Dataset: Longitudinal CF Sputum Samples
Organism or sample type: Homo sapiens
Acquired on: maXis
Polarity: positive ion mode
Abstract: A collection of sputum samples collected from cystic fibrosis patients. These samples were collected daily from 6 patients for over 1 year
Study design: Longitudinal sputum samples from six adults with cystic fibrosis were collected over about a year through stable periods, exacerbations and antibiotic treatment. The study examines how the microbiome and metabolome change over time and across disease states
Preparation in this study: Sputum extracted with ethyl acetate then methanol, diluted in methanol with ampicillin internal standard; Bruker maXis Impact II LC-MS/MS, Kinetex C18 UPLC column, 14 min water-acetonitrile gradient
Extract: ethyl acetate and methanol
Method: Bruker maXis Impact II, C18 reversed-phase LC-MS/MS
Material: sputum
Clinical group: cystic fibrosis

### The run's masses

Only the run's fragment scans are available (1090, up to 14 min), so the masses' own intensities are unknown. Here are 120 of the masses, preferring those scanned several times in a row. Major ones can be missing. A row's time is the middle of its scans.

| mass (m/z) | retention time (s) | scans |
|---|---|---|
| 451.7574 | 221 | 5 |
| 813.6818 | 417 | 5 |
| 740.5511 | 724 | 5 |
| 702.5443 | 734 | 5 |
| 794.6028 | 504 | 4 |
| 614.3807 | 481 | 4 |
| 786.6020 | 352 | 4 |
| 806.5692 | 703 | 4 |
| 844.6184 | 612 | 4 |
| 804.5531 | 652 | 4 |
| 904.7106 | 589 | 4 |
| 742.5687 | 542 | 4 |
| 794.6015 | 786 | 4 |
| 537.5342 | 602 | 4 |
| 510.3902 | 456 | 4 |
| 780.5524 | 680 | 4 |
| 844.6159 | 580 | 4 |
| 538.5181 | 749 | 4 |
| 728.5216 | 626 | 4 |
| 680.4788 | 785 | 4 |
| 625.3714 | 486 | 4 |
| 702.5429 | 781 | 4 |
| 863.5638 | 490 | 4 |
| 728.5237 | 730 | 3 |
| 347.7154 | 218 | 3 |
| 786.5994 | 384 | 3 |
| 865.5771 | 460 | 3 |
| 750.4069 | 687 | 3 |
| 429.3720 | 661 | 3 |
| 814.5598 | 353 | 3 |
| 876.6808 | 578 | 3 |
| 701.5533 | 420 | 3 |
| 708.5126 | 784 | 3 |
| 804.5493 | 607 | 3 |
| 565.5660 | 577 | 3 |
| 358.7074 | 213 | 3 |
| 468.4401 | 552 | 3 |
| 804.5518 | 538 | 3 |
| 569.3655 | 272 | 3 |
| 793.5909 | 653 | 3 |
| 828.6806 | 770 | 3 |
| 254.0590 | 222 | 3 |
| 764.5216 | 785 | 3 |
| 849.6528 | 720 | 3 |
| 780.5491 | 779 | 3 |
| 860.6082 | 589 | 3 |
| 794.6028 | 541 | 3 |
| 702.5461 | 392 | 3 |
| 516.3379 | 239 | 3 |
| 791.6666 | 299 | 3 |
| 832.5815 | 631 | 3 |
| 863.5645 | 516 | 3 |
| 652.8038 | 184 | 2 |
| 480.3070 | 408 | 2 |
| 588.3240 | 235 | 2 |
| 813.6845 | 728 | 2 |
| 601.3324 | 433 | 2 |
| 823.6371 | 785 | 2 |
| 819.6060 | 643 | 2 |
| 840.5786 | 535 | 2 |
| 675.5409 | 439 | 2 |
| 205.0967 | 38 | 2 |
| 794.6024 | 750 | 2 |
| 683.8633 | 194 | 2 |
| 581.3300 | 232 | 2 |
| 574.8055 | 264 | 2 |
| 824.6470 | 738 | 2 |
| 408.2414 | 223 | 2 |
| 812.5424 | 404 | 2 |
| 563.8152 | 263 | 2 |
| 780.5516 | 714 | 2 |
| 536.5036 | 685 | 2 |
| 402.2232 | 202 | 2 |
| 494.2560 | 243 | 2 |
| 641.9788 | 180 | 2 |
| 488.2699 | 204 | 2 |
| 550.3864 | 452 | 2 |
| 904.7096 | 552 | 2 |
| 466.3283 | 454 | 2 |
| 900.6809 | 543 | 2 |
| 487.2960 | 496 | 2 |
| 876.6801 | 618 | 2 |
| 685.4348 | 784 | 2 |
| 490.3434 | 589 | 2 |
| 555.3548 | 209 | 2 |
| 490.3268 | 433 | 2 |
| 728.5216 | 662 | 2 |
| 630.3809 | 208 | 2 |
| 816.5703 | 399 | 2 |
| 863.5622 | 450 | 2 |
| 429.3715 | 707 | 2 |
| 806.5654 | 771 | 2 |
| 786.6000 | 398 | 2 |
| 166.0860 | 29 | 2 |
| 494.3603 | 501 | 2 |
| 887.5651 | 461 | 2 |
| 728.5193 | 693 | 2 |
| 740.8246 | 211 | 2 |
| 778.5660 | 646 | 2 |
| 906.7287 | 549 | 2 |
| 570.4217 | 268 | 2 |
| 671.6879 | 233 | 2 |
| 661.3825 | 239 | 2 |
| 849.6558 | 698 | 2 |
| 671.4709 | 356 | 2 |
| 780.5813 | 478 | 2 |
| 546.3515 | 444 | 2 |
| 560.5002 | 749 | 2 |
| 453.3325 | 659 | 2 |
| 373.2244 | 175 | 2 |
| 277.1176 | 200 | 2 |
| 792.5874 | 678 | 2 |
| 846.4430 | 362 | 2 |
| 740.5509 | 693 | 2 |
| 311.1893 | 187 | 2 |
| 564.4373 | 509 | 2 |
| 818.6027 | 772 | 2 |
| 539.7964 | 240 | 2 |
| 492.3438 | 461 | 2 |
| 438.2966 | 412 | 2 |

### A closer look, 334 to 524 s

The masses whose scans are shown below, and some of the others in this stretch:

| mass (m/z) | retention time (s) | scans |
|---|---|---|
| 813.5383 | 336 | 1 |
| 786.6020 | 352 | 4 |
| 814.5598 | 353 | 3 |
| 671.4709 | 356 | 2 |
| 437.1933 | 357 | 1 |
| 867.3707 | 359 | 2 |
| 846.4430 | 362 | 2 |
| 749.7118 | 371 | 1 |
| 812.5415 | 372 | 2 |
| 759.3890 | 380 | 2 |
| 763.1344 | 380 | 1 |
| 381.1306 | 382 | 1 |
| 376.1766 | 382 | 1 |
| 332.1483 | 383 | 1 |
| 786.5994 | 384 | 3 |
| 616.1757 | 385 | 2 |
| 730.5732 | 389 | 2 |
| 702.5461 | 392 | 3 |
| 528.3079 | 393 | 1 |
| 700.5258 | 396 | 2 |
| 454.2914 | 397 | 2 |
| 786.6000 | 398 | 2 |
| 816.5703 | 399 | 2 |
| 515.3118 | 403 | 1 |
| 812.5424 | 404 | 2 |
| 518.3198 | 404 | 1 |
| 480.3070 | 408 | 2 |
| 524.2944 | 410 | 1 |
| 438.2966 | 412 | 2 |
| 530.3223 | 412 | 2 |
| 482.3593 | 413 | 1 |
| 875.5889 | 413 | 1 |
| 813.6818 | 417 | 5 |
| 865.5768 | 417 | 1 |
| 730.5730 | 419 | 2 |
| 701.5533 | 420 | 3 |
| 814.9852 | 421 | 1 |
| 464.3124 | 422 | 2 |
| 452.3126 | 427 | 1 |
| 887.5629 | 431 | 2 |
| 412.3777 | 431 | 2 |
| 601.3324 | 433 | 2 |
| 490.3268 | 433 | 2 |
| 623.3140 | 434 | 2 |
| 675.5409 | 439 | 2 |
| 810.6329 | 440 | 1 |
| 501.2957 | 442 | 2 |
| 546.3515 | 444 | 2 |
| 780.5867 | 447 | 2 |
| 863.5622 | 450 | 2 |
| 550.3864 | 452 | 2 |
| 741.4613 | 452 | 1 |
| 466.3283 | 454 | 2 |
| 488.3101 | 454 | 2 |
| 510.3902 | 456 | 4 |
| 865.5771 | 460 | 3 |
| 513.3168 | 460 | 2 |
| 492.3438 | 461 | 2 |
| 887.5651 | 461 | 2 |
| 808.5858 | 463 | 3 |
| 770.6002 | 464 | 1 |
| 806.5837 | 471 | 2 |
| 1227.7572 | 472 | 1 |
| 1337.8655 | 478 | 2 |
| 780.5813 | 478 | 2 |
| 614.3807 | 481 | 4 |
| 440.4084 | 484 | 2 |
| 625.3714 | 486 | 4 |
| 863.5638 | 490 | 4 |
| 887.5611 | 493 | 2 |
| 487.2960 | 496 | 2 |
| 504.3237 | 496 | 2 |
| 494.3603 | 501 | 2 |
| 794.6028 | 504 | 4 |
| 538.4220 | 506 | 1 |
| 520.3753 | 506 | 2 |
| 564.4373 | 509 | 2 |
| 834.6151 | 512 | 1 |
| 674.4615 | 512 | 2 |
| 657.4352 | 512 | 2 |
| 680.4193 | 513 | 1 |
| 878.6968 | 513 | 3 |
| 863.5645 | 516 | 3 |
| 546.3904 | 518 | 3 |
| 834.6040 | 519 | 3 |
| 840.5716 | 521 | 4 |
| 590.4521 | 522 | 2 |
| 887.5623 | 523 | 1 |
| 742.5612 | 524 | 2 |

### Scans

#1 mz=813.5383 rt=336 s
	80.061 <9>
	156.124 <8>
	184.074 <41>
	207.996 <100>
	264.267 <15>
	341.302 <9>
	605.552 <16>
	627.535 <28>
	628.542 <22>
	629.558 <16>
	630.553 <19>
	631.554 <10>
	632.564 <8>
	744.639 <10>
By mass alone: 156.124 C6H14N5+.

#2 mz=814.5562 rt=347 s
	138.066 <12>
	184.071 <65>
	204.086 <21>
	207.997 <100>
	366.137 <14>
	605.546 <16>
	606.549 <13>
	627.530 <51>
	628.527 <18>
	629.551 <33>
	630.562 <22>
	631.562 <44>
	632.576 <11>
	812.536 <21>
A weak lead: PS 36:0, C42H82NO10P, [M+Na]+.
Annotated peaks:
630.562: C37H76NO6+
629.551: C41H73O4+
605.546: C37H74NaO4+
207.997: C3H8NNaO6P+
204.086: C8H14NO5+

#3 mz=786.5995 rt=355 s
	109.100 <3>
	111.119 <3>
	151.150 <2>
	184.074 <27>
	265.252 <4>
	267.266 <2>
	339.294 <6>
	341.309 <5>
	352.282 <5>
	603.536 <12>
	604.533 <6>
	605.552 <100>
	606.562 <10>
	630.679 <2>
The ion is C44H85NO8P+. Class: Glycerophospholipids. A better scan would help confirm this.
Annotated peaks:
605.552: C42H71NO+•
603.536: C42H69NO+•
352.282: C21H38NO3+
265.252: C18H33O+

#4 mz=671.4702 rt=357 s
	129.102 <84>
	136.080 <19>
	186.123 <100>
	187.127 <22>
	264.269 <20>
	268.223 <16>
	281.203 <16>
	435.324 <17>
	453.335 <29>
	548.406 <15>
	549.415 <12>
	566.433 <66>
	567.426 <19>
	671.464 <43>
C33H63N6O8+; most likely C33H62N6O8 as [M+H]+. No structure assigned. A better scan would help confirm this.
Annotated peaks:
671.464: precursor
548.406: C31H54N3O5+
264.269: C18H34N+
186.123: C8H16N3O2+
129.102: C6H13N2O+

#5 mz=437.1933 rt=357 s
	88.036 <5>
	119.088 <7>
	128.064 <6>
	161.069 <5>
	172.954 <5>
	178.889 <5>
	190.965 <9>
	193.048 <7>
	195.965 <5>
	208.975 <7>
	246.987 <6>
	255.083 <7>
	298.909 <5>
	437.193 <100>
Ion formula probably C24H30NaO6+. A better scan would help confirm this.

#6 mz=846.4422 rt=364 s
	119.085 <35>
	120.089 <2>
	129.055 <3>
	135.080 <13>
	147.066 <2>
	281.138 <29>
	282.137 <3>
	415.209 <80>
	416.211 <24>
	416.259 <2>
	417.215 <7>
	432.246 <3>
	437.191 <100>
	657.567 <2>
Ion formula probably C48H64NO12+. Another ion of the same compound would help confirm this.
Annotated peaks:
415.209: C24H31O6+
281.138: C15H21O5+
135.080: C9H11O+
119.085: C9H11+

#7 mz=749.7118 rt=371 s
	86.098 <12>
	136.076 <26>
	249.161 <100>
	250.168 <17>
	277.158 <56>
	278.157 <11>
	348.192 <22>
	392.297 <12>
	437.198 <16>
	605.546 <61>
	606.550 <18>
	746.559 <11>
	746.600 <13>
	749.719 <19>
By mass alone: 136.076 C8H10NO+. Possible markers: 136.076 (tyrosine immonium).

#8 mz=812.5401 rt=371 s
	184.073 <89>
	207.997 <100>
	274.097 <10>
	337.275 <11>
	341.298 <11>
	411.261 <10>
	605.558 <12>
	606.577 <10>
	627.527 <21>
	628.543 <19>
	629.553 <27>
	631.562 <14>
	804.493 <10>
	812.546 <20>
C44H79NO10P+; most likely C44H78NO10P as [M+H]+. No structure assigned. Class: Glycerophospholipids. A better scan would help confirm this.
Annotated peaks:
812.546: precursor
631.562: C41H75O4+
628.543: C37H75NO4P+
411.261: C22H37NO6+•
337.275: C24H35N+•

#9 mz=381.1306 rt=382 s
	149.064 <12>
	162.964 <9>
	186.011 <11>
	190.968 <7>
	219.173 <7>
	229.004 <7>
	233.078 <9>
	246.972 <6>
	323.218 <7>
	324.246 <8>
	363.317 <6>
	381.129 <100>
Ion formula probably C20H22NaO6+.

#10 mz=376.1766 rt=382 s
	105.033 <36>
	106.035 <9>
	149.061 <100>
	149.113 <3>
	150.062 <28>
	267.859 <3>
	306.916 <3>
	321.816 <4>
Ion formula probably C20H26NO6+. A better scan would help confirm this.

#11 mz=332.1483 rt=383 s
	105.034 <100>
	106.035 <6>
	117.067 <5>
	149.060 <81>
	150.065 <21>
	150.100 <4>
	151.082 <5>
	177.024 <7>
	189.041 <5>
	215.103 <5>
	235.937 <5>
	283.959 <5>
C18H18O5, seen as [M+NH4]+; assigned to Diethylene glycol dibenzoate, O=C(OCCOCCOC(=O)c1ccccc1)c1ccccc1. Class: Benzene and substituted derivatives. A better scan would help confirm this.
Annotated peaks:
149.060: C9H9O2+
105.034: C7H5O+ benzoyl
Structure candidates for C18H18O5 [M+NH4]+, most likely first:
0.91 Diethylene glycol dibenzoate, O=C(OCCOCCOC(=O)c1ccccc1)c1ccccc1
0.09 not listed

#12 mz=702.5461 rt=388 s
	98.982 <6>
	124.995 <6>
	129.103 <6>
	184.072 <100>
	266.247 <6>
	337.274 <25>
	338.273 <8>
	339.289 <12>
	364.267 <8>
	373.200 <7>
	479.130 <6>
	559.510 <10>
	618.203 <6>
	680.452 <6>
Ion formula probably C39H77NO7P+. A better scan would help confirm this.
Annotated peaks:
339.289: C21H39O3+
337.274: C21H37O3+
266.247: C17H32NO+

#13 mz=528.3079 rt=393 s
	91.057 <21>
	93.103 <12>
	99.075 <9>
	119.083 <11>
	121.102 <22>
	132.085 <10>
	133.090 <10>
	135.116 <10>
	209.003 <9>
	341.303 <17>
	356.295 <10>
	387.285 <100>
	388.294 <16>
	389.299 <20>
Ion formula probably C27H47NO7P+.

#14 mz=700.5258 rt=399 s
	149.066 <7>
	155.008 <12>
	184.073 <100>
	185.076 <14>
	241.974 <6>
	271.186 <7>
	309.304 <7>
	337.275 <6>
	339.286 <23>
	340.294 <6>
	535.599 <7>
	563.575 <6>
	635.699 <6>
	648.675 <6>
Ion formula probably C39H75NO7P+. Class: Glycerophospholipids.
Annotated peaks:
563.575: C38H75O2+

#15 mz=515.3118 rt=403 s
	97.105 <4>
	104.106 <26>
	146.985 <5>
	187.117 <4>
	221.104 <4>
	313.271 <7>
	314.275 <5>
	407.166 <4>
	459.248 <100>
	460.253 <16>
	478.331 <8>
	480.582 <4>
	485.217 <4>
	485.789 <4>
Mass differences fit C4H8 to 459.248. By mass alone: 104.106 C5H14NO+. Possible markers: 104.106 (choline).

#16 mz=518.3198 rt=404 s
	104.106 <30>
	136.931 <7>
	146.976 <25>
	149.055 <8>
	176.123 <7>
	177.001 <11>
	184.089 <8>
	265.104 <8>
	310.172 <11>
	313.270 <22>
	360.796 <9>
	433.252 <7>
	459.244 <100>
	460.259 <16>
The ion is C24H50NNaO7P+. A better scan would help confirm this.

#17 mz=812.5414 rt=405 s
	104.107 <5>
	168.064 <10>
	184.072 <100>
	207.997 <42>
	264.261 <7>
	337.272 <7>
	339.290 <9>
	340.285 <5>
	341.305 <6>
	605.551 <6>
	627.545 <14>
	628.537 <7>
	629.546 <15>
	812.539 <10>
C44H79NO10P+; most likely C44H78NO10P as [M+H]+. No structure assigned. Class: Glycerophospholipids.
Annotated peaks:
812.539: precursor
629.546: C41H73O4+
627.545: C38H76O4P+
341.305: C21H41O3+
339.290: C21H39O3+
337.272: C21H37O3+
168.064: C8H10NO3+
104.107: C5H14NO+

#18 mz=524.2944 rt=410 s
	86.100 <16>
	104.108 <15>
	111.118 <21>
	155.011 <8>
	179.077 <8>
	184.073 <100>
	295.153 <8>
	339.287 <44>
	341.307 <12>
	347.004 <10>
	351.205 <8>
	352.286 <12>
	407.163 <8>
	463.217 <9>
Unassigned.

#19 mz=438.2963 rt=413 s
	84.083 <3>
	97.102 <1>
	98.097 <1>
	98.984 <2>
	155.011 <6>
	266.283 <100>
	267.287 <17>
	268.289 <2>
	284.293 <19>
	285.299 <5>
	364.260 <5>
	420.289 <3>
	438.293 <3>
[M+H]+ of LPE O-16:1, C21H44NO6P; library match, given at the level the spectrum supports. Compound class: ether lysophosphatidylethanolamine.
Annotated peaks:
438.293: precursor
364.260: C18H39NO4P+ loss of C3H6O2
284.293: C18H38NO+
266.283: C18H36N+
155.011: C3H8O5P+
98.984: H4O4P+
97.102: C7H13+

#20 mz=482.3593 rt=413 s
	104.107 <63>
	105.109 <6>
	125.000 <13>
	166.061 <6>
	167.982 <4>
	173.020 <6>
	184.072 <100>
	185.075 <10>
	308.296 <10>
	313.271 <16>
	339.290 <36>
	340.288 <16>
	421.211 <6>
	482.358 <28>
Likely the lipid LPC O-16:0 (C24H52NO6P, [M+H]+).
Annotated peaks:
482.358: precursor
173.020: C3H10O6P+
166.061: C5H13NO3P+
125.000: C2H6O4P+
104.107: C5H14NO+

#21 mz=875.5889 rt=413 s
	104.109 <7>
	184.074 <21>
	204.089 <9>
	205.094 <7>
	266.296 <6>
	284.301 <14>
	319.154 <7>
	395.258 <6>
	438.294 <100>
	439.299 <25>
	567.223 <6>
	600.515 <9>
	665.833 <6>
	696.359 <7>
Comes out with scan 19, and together they fit one molecule, C21H44NO6P, as [M+H]+ there and [2M+H]+ here. A weak lead: LPE O-16:1, C21H44NO6P, [2M+H]+. Another ion of the same compound would help confirm this.

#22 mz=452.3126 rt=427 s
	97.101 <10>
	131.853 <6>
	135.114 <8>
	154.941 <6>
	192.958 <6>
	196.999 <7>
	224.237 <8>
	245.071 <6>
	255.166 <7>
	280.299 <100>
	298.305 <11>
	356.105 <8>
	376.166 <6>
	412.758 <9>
The ion is C22H47NO6P+.
Annotated peaks:
280.299: C19H38N+
224.237: C15H30N+
97.101: C7H13+

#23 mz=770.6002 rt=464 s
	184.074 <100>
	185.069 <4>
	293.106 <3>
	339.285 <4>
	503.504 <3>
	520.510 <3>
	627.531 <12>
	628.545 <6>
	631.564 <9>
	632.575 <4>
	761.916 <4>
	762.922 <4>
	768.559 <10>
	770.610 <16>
Ion formula probably C42H86NNaO7P+. Another ion of the same compound would help confirm this.

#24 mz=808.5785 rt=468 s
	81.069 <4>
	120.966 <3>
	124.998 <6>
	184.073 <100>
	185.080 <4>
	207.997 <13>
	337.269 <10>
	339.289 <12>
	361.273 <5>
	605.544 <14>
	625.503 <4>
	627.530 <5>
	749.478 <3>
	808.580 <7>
The ion is C44H84NNaO8P+. Class: Glycerophospholipids. Another ion of the same compound would help confirm this.
Annotated peaks:
808.580: precursor
605.544: C37H74NaO4+
361.273: C23H37O3+
339.289: C21H39O3+
337.269: C19H38NaO3+
207.997: C3H8NNaO6P+
185.080: C9H13O4+
81.069: C6H9+

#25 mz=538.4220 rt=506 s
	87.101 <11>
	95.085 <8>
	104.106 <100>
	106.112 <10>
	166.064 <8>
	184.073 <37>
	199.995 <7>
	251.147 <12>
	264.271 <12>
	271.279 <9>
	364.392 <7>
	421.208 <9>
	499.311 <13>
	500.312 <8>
C28H61NO6P+; most likely C28H60NO6P as [M+H]+. No structure assigned. Class: Glycerophospholipids.
Annotated peaks:
364.392: C25H50N+
104.106: C5H14NO+
95.085: C7H11+

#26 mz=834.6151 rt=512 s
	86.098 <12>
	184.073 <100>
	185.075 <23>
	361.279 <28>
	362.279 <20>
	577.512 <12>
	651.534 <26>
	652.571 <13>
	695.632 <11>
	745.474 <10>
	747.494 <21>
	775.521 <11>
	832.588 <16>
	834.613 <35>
Ion formula probably C47H90KNO6P+. Another ion of the same compound would help confirm this.

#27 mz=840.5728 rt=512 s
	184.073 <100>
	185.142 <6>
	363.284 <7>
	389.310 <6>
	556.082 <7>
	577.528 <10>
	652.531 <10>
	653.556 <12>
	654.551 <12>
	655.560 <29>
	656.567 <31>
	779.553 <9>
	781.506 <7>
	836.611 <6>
Likely the lipid PS 40:4 (C46H82NO10P, [M+H]+).
Annotated peaks:
577.528: C34H74O4P+

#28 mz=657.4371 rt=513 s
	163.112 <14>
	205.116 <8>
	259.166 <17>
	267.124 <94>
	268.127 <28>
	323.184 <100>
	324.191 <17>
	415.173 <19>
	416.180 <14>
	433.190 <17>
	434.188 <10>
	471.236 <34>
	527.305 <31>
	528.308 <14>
Ion formula probably C39H61O8+. A better scan would help confirm this.

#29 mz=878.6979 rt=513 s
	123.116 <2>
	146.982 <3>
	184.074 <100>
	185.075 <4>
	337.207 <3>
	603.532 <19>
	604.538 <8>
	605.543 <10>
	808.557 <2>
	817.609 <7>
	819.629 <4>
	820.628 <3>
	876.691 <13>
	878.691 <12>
Ion formula probably C52H97NO7P+. A better scan would help confirm this.

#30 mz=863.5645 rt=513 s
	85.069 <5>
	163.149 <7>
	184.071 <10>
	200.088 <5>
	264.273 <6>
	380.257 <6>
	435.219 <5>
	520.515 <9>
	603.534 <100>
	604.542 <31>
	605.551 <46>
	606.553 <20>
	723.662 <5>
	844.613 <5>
C45H84O13P+; most likely C45H83O13P as [M+H]+. No structure assigned. Class: Glycerophospholipids.
Annotated peaks:
605.551: C39H73O4+
604.542: C39H72O4+•
603.534: C39H71O4+

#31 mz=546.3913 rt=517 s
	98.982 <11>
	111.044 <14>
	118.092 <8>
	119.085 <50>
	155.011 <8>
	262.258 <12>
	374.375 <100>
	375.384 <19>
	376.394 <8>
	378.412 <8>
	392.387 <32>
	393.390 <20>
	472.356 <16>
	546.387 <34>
By mass alone: 119.085 C9H11+, 111.044 C6H7O2+.

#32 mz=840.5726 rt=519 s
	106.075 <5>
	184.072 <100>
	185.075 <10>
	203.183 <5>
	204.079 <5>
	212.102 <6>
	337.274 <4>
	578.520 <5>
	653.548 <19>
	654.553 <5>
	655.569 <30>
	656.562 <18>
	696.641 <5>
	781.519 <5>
Likely the lipid PS 40:4 (C46H82NO10P, [M+H]+).
Annotated peaks:
656.562: C42H74NO4+
337.274: C21H37O3+
204.079: C8H15NO3P+

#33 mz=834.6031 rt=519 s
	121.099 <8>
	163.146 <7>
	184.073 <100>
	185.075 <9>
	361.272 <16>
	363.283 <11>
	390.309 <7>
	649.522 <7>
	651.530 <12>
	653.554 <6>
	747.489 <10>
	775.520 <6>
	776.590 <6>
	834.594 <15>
Likely the lipid PC 40:6 (C48H84NO8P, [M+H]+). A better scan would help confirm this.
Annotated peaks:
834.594: precursor
776.590: C46H83NO6P+ loss of C2H2O2
361.272: C23H37O3+

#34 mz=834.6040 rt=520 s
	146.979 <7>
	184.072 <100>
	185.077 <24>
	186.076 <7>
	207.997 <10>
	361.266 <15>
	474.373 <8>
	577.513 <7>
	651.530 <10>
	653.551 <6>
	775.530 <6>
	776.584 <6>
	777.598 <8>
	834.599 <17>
C48H85NO8P+; most likely C48H84NO8P as [M+H]+. No structure assigned. Class: Glycerophospholipids. A better scan would help confirm this.

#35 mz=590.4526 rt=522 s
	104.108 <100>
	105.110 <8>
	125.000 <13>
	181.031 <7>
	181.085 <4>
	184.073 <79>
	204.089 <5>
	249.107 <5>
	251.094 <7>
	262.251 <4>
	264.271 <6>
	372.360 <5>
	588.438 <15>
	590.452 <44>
Ion formula probably C32H65NO6P+. A better scan would help confirm this.

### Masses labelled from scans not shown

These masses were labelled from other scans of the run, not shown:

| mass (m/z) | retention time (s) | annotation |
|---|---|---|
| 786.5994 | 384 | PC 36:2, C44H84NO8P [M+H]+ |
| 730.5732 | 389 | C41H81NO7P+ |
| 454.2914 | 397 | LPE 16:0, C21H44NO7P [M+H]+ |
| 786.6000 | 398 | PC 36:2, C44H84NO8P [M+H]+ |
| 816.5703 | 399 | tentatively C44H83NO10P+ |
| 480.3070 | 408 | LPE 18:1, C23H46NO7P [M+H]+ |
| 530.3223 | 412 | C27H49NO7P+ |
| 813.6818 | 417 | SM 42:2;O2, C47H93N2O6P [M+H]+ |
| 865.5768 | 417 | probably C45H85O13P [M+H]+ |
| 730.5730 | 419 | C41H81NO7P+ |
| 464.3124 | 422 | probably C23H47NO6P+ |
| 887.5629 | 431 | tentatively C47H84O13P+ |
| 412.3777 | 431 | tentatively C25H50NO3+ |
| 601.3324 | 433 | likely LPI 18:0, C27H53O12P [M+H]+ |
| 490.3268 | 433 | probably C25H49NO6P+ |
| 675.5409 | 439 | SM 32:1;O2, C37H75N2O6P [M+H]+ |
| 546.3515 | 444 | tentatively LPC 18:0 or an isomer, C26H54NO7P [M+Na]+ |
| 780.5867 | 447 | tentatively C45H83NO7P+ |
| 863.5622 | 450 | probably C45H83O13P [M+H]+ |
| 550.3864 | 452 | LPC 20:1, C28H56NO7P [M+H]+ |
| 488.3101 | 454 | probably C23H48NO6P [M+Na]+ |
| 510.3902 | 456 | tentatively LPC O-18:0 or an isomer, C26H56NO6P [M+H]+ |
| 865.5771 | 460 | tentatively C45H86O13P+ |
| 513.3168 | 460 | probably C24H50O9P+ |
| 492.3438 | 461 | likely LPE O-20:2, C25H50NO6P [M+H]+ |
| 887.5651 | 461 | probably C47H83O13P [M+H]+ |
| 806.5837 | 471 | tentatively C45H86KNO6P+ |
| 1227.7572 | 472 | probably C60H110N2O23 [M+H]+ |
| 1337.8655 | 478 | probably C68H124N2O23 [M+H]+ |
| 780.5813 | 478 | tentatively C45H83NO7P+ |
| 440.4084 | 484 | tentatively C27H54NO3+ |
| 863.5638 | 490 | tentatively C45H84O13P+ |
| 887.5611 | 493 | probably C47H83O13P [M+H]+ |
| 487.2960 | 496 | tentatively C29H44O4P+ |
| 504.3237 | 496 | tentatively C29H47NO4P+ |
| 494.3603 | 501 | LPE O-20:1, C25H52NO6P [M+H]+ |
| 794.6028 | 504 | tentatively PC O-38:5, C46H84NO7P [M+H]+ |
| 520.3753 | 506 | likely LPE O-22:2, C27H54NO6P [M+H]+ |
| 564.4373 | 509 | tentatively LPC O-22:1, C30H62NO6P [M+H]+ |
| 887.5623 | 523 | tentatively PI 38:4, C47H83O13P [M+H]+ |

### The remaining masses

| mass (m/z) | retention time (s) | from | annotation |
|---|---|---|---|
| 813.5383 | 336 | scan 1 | unlabelled |
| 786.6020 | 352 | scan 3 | probably C44H85NO8P+ |
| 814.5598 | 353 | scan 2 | tentatively PS 36:0, C42H82NO10P [M+Na]+ |
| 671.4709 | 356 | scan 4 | probably C33H62N6O8 [M+H]+ |
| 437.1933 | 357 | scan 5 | tentatively C24H30NaO6+ |
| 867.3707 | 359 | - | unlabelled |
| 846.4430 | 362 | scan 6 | tentatively C48H64NO12+ |
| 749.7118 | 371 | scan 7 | unlabelled |
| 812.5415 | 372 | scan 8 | probably C44H78NO10P [M+H]+ |
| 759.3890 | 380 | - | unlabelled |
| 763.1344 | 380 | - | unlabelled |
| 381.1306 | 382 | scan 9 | tentatively C20H22NaO6+ |
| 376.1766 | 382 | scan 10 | tentatively C20H26NO6+ |
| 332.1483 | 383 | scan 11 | likely Diethylene glycol dibenzoate, C18H18O5 [M+NH4]+, usually a lab contaminant |
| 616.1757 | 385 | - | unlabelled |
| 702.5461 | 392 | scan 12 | tentatively C39H77NO7P+ |
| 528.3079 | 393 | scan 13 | tentatively C27H47NO7P+ |
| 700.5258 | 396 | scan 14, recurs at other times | tentatively C39H75NO7P+ (perhaps background, or a peak's tail) |
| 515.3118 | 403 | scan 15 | unlabelled |
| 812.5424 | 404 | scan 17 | probably C44H78NO10P [M+H]+ |
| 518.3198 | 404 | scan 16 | probably C24H50NNaO7P+ |
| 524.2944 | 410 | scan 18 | unlabelled |
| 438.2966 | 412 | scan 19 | putatively LPE O-16:1, C21H44NO6P [M+H]+ |
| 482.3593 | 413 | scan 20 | likely LPC O-16:0, C24H52NO6P [M+H]+ |
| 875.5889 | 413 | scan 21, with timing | probably [2M+H]+ of the molecule that gives 438.2966 (putatively LPE O-16:1) |
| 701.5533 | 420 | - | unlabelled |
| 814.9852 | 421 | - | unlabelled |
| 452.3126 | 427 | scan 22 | C22H47NO6P+ |
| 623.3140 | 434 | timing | probably [M+Na]+ of the molecule that gives 601.3324 (likely LPI 18:0) |
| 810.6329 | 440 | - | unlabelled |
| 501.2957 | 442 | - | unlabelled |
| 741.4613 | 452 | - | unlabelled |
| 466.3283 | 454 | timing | probably [M+H]+ of the molecule that gives 488.3101 (C23H48NO6P) |
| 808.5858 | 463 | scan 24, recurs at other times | probably C44H84NNaO8P+ (perhaps background, or a peak's tail) |
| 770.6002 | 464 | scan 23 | tentatively C42H86NNaO7P+ |
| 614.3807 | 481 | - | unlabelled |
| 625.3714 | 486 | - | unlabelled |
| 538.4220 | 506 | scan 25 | probably C28H60NO6P [M+H]+ |
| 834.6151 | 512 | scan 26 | tentatively C47H90KNO6P+ |
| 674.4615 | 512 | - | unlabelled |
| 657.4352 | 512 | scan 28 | tentatively C39H61O8+ |
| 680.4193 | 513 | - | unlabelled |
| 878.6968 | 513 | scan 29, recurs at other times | tentatively C52H97NO7P+ (perhaps background, or a peak's tail) |
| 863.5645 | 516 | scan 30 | probably C45H83O13P [M+H]+ |
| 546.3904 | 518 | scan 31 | unlabelled |
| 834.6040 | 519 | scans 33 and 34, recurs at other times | likely PC 40:6, C48H84NO8P [M+H]+ (perhaps background, or a peak's tail) |
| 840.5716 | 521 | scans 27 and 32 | likely PS 40:4, C46H82NO10P [M+H]+ |
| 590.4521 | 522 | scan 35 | tentatively C32H65NO6P+ |
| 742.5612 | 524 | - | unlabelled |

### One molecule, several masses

- At 412 s, 2 masses probably come from one molecule, putatively LPE O-16:1 (C21H44NO6P): 438.2966 [M+H]+ and 875.5889 [2M+H]+.
- At 433 s, 2 masses probably come from one molecule, likely LPI 18:0 (C27H53O12P): 601.3324 [M+H]+ and 623.3140 [M+Na]+.
- At 454 s, 2 masses probably come from one molecule, C23H48NO6P: 488.3101 [M+Na]+ and 466.3283 [M+H]+.